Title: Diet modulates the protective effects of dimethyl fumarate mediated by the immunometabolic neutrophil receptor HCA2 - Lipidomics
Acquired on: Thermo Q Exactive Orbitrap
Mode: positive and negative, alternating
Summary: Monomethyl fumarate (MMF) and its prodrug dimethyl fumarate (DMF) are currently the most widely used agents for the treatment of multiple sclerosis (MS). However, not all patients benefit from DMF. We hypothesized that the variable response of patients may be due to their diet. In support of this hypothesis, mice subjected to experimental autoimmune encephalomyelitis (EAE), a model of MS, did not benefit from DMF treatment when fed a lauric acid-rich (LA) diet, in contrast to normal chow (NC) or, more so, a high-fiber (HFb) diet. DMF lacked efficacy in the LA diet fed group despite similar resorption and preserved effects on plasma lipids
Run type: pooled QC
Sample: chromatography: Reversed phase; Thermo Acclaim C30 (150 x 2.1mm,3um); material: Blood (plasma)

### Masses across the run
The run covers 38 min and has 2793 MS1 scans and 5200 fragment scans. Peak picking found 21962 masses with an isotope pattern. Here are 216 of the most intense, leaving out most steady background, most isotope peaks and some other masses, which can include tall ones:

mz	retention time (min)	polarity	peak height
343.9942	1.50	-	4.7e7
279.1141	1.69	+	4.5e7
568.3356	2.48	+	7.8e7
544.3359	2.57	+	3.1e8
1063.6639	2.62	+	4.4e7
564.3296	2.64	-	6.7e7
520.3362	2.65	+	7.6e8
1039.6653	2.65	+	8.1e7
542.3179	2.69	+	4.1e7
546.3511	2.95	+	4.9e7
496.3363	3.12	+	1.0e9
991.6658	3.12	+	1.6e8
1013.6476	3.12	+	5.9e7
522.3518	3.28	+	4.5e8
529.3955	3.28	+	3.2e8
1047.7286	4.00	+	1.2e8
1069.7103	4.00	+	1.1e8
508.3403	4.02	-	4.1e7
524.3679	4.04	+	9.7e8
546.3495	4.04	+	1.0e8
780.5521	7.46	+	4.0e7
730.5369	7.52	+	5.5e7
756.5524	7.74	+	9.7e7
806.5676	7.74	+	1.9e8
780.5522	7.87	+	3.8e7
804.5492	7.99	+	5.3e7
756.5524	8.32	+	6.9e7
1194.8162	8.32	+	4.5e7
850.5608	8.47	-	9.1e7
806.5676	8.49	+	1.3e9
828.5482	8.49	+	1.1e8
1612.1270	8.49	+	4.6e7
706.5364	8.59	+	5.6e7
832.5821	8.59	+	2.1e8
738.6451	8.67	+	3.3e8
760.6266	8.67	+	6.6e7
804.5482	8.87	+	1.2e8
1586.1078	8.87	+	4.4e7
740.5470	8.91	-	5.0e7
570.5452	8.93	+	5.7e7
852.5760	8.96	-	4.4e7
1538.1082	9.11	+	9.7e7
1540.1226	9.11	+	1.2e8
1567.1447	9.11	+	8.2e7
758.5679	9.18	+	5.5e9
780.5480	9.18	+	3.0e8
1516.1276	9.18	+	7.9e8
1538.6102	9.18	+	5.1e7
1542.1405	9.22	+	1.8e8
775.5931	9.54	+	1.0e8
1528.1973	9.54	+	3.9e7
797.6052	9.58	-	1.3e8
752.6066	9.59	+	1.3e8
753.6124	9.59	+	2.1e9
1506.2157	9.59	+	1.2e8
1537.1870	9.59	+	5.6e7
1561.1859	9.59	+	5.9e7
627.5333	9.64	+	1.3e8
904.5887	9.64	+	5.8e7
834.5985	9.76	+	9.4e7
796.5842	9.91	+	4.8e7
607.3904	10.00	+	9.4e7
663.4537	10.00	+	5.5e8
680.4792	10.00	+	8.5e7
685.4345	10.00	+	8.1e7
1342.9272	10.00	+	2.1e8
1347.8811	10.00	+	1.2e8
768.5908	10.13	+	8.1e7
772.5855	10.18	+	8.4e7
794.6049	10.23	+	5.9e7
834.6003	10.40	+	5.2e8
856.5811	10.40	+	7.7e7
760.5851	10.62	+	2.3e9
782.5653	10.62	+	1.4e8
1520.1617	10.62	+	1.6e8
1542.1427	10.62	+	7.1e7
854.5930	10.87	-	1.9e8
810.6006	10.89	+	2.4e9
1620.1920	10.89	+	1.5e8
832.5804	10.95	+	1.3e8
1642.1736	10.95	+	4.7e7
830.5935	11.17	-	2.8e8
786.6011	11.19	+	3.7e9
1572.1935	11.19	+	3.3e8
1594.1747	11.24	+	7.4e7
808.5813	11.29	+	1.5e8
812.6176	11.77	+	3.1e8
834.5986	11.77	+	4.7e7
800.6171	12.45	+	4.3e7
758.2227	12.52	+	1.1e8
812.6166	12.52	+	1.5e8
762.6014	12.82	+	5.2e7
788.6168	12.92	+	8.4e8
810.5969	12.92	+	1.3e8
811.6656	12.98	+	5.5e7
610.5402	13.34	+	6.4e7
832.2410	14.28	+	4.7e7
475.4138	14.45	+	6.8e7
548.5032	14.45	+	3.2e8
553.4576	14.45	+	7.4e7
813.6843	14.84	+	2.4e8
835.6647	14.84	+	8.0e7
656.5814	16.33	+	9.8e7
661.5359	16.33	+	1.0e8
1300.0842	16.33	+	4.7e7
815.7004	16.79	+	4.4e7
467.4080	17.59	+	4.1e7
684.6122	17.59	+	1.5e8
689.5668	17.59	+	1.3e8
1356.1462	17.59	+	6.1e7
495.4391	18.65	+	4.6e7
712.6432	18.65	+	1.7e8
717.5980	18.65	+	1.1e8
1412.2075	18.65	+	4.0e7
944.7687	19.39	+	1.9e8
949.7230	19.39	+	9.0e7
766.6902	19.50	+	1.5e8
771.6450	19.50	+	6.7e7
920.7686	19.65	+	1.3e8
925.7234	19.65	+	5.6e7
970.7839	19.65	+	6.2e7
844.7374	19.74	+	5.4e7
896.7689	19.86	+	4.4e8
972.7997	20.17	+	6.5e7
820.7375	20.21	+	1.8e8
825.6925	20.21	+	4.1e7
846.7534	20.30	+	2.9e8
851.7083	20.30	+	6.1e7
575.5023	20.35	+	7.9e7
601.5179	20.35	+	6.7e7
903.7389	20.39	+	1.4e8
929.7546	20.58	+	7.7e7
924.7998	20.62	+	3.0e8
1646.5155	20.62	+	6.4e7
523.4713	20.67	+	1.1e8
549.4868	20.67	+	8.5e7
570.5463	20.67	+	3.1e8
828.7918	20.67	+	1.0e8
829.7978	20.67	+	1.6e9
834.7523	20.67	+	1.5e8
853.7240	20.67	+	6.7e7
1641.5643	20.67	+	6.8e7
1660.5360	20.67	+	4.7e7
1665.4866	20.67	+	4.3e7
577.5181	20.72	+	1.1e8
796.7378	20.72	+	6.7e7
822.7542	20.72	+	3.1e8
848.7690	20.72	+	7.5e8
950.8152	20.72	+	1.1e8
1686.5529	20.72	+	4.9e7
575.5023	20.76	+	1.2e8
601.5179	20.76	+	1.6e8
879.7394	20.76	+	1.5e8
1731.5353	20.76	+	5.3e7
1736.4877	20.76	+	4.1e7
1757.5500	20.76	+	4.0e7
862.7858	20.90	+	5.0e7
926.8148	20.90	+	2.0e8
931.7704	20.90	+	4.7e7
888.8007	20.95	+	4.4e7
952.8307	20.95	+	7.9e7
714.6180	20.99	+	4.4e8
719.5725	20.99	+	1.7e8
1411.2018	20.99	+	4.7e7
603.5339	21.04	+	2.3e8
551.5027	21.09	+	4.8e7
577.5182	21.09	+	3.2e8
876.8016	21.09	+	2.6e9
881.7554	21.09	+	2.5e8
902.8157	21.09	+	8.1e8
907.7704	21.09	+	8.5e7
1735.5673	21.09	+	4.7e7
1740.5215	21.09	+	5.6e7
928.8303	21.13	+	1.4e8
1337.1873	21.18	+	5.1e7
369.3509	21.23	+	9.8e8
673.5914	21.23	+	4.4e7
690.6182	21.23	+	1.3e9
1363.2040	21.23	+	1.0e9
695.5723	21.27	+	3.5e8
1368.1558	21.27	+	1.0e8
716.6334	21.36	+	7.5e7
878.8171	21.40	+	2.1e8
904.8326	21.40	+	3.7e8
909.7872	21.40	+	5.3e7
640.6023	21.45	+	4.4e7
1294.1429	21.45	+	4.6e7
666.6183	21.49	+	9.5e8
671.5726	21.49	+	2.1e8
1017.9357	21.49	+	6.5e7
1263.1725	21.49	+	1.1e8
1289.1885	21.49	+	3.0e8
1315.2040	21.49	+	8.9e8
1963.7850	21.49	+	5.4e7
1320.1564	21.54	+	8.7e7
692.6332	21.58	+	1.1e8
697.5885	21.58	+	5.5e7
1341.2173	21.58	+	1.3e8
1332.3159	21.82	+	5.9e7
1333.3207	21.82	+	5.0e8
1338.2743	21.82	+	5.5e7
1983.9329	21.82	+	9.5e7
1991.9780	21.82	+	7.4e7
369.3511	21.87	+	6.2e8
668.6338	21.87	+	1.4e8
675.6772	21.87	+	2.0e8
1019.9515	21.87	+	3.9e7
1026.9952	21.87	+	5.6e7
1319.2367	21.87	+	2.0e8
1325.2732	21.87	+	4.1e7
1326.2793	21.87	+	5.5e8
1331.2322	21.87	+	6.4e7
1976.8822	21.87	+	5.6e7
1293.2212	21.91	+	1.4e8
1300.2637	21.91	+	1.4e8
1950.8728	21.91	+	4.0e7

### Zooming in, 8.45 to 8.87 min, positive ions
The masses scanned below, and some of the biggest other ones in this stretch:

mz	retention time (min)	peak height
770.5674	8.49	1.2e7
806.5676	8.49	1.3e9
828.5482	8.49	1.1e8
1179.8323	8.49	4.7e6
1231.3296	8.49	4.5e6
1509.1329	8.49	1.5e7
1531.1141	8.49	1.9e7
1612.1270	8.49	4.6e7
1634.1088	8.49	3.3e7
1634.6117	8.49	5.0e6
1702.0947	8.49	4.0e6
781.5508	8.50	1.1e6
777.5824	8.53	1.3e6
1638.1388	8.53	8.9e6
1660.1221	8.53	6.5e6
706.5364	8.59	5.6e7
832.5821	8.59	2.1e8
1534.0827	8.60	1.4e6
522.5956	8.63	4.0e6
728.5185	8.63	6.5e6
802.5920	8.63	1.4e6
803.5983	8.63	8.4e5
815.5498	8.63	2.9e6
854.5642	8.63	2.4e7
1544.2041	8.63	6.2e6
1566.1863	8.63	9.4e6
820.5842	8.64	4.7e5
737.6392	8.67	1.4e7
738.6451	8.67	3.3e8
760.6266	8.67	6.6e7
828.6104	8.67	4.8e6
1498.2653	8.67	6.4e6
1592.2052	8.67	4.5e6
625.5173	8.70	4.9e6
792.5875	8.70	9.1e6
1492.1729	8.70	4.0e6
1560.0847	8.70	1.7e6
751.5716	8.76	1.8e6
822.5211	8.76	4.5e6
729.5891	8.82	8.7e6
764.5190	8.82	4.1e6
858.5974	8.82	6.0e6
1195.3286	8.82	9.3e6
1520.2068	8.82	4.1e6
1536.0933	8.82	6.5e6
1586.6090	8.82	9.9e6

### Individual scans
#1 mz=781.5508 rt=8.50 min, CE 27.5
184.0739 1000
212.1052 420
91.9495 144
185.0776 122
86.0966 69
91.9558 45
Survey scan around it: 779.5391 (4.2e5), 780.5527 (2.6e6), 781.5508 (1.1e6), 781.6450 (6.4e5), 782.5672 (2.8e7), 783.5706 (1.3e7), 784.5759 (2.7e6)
Best ion formula, uncertain: C44H79NO8P+. The selected precursor is its M+1 isotope peak.

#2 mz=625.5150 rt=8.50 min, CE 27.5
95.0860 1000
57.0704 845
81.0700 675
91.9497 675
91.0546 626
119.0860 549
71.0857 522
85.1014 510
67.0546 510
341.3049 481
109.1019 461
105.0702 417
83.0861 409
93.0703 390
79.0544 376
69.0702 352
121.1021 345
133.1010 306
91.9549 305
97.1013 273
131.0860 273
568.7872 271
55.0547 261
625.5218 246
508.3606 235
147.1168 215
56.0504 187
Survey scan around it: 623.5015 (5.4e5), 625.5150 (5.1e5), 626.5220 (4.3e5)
Best ion formula, uncertain: C41H69O4+.
Peak assignments: 55.0547 C4H7+; 57.0704 C4H9+; 67.0546 C5H7+; 69.0702 C5H9+; 71.0857 C5H11+; 79.0544 C6H7+; 81.0700 C6H9+; 83.0861 C6H11+; 85.1014 C6H13+; 91.0546 C7H7+; 93.0703 C7H9+; 95.0860 C7H11+; 97.1013 C7H13+; 105.0702 C8H9+; 109.1019 C8H13+; 119.0860 C9H11+; 121.1021 C9H13+; 131.0860 C10H11+; 133.1010 C10H13+; 147.1168 C11H15+; 341.3049 C21H41O3+; 625.5218 precursor

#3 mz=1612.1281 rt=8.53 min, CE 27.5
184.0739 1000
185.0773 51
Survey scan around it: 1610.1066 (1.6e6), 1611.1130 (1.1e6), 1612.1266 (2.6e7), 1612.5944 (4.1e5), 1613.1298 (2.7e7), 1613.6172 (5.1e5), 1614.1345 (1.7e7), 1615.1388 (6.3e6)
Probably PC 38:6, C46H80NO8P, as [2M+H]+. This ion alone may not settle the call.
Peak assignments: 184.0739 C5H15NO4P+

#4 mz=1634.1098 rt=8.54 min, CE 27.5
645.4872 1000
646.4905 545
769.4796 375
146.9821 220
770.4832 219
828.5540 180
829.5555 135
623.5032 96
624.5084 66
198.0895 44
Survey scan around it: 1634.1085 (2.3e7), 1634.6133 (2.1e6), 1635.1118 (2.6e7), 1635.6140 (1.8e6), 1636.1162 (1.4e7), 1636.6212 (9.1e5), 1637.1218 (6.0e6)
Elutes with scan 3, and the two masses fit one molecule, C46H80NO8P, as [2M+H]+ there and [2M+Na]+ here. That would make the ion C92H160N2NaO16P2+.

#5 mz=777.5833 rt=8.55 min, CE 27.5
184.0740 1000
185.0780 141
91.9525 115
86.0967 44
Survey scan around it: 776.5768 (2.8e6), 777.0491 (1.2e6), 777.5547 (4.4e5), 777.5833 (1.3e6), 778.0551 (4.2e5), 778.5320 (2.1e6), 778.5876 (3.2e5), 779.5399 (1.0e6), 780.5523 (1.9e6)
Tentatively the lipid PC 34:1;O (C42H82NO9P, [M+H]+). The selected precursor is its M+1 isotope peak.

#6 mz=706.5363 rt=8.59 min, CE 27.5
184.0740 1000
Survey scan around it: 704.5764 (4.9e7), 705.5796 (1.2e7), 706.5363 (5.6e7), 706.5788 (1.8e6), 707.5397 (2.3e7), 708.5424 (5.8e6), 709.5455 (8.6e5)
[M+H]+ of PC 30:0, C38H76NO8P.
Peak assignments: 184.0740 C5H15NO4P+

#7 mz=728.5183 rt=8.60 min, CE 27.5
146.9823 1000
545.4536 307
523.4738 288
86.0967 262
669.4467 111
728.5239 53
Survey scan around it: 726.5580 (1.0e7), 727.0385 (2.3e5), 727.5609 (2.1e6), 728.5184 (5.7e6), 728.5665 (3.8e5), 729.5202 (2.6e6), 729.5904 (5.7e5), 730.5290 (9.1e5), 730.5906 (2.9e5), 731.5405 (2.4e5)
Comes out with scan 6, and together they fit one molecule, C38H76NO8P, as [M+H]+ there and [M+Na]+ here. So this ion is probably C38H76NNaO8P+.
Peak assignments: 86.0967 C5H12N+; 146.9823 C2H5NaO4P+; 669.4467 C35H67NaO8P+ loss of C3H9N; 728.5239 precursor

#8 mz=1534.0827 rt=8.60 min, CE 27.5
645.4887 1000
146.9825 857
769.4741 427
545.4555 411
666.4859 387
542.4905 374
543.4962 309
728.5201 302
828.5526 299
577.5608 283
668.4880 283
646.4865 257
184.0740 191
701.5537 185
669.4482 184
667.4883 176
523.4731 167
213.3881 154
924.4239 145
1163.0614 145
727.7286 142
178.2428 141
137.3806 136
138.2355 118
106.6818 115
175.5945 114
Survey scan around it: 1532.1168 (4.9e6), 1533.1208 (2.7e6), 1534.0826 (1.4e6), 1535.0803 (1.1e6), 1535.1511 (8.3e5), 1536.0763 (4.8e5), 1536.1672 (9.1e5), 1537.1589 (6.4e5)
Best ion formula, uncertain: C84H156N2NaO16P2+. This ion alone may not settle the call. Some main peaks are unassigned, so the spectrum may be mixed.

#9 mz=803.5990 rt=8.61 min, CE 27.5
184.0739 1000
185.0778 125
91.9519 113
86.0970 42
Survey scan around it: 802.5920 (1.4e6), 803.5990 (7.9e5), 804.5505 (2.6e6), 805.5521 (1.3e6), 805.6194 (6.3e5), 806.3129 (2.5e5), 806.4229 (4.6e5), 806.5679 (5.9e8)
Probably PC 36:2;O, C44H84NO9P, as [M+H]+. The selected precursor is its M+1 isotope peak.

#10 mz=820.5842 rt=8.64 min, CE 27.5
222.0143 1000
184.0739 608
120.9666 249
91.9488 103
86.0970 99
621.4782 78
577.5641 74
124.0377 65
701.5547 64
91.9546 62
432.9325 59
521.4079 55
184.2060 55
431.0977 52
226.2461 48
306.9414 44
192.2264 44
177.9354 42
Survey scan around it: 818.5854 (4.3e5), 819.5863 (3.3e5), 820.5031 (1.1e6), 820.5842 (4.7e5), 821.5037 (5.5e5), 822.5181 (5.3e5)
The ion is C47H83NO8P+. The spectrum may be mixed.

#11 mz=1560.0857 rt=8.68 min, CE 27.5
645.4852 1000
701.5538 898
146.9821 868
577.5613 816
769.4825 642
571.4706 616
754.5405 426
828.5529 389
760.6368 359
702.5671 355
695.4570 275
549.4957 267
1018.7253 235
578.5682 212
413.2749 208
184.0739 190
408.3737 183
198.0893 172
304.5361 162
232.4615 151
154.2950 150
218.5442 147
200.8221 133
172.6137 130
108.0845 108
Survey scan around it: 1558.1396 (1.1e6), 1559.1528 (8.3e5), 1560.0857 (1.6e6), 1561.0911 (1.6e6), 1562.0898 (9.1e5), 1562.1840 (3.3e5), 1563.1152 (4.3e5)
Best ion formula, uncertain: C88H157N2O16P2+. This ion alone may not settle the call. Some main peaks are unassigned, so the spectrum may be mixed.

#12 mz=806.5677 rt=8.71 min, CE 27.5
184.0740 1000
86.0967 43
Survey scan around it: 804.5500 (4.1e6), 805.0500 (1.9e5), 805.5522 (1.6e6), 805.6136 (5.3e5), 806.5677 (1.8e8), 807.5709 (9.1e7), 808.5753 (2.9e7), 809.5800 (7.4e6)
Appears at about the same time as scan 3, and together they fit one molecule, C46H80NO8P, as [2M+H]+ there and [M+H]+ here. [M+H]+ of PC 38:6, C46H80NO8P.
Peak assignments: 86.0967 C5H12N+; 184.0740 C5H15NO4P+

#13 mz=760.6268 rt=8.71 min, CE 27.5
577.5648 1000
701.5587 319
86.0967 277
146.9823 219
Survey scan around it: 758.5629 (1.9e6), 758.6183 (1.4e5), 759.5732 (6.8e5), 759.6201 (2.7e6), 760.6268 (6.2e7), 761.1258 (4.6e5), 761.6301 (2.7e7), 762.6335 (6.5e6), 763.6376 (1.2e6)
Losses from the precursor: C3H9N to 701.5587.

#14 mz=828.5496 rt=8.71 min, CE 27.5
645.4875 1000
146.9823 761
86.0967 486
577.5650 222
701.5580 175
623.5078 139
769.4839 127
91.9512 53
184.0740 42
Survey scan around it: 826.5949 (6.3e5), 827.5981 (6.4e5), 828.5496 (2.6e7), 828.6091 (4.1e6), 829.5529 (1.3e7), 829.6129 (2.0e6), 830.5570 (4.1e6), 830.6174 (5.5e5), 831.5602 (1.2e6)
Likely formula C46H80NO8P ([M+Na]+, ion C46H80NNaO8P+). Class: Glycerophospholipids.
Peak assignments: 86.0967 C5H12N+; 146.9823 C2H5NaO4P+; 623.5078 C41H67O4+; 769.4839 C43H71NaO8P+ loss of C3H9N

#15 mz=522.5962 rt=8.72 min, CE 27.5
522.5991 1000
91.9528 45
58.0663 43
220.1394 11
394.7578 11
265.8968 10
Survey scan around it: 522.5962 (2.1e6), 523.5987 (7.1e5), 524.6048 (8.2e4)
Best ion formula, uncertain: C36H76N+.

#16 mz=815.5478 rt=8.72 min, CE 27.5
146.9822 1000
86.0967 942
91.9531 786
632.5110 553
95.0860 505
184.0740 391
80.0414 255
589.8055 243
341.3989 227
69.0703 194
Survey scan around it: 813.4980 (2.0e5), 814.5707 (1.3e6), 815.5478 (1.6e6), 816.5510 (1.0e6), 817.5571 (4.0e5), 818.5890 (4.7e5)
No confident match or formula.

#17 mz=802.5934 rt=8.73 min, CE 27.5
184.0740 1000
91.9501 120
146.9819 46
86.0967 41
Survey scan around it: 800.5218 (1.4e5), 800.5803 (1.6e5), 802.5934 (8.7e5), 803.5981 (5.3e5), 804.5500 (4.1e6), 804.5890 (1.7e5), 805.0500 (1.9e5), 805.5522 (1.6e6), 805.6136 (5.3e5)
Probably PC 36:2;O, C44H84NO9P, as [M+H]+. This scan alone may not settle the call.
Peak assignments: 86.0967 C5H12N+; 184.0740 C5H15NO4P+

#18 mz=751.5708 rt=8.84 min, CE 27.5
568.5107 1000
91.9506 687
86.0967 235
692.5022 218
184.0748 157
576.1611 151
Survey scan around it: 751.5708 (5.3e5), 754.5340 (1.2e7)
Likely formula C41H81N2O6P ([M+Na]+, ion C41H81N2NaO6P+). Class: Sphingolipids.
Peak assignments: 86.0967 C5H12N+; 692.5022 C38H72NNaO6P+ loss of C3H9N

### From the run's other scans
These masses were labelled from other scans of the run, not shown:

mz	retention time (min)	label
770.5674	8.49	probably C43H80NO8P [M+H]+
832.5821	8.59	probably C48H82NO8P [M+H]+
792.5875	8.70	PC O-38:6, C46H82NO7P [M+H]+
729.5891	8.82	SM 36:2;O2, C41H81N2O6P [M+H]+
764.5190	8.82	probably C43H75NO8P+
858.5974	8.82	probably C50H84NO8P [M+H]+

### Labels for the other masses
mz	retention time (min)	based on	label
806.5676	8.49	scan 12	PC 38:6, C46H80NO8P [M+H]+
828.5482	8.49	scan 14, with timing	probably [M+Na]+ of the molecule that gives 806.5676 (PC 38:6)
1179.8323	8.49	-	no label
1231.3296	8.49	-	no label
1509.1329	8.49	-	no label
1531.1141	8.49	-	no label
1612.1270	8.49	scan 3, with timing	probably [2M+H]+ of the molecule that gives 806.5676 (PC 38:6)
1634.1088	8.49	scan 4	tentatively C92H160N2NaO16P2+ (the spectrum may be mixed)
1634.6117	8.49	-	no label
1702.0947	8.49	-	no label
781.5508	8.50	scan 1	perhaps an isotope peak of C44H79NO8P+
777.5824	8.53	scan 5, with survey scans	probably an isotope peak of 776.5758
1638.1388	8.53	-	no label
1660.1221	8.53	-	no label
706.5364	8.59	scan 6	PC 30:0, C38H76NO8P [M+H]+
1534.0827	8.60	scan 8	tentatively C84H156N2NaO16P2+ (the spectrum may be mixed)
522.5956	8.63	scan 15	tentatively C36H76N+
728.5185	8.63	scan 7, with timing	probably [M+Na]+ of the molecule that gives 706.5364 (PC 30:0)
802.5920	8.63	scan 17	likely PC 36:2;O, C44H84NO9P [M+H]+
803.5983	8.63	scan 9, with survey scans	probably an isotope peak of 802.5920
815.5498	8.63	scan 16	no label
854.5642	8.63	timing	probably [M+Na]+ of the molecule that gives 832.5821 (C48H82NO8P)
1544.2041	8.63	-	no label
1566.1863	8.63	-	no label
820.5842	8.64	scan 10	probably C47H83NO8P+ (the spectrum may be mixed)
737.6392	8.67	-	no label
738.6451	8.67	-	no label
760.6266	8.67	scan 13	no label
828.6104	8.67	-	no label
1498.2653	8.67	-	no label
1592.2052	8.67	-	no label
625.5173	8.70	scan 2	tentatively C41H69O4+
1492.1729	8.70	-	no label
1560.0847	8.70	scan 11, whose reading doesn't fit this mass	no label
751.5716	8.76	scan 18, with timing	probably [M+Na]+ of the molecule that gives 729.5891 (SM 36:2;O2)
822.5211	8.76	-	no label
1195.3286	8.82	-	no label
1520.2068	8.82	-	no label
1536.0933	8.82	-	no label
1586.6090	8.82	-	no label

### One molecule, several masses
- At 8.49 min, 3 masses probably come from one molecule, PC 38:6 (C46H80NO8P): 806.5676 [M+H]+, 828.5482 [M+Na]+ and 1612.1270 [2M+H]+.
- At 8.59 min, 2 masses probably come from one molecule, PC 30:0 (C38H76NO8P): 706.5364 [M+H]+ and 728.5185 [M+Na]+.
- At 8.59 min, 2 masses probably come from one molecule, C48H82NO8P: 832.5821 [M+H]+ and 854.5642 [M+Na]+.
- At 8.82 min, 2 masses probably come from one molecule, SM 36:2;O2 (C41H81N2O6P): 729.5891 [M+H]+ and 751.5716 [M+Na]+.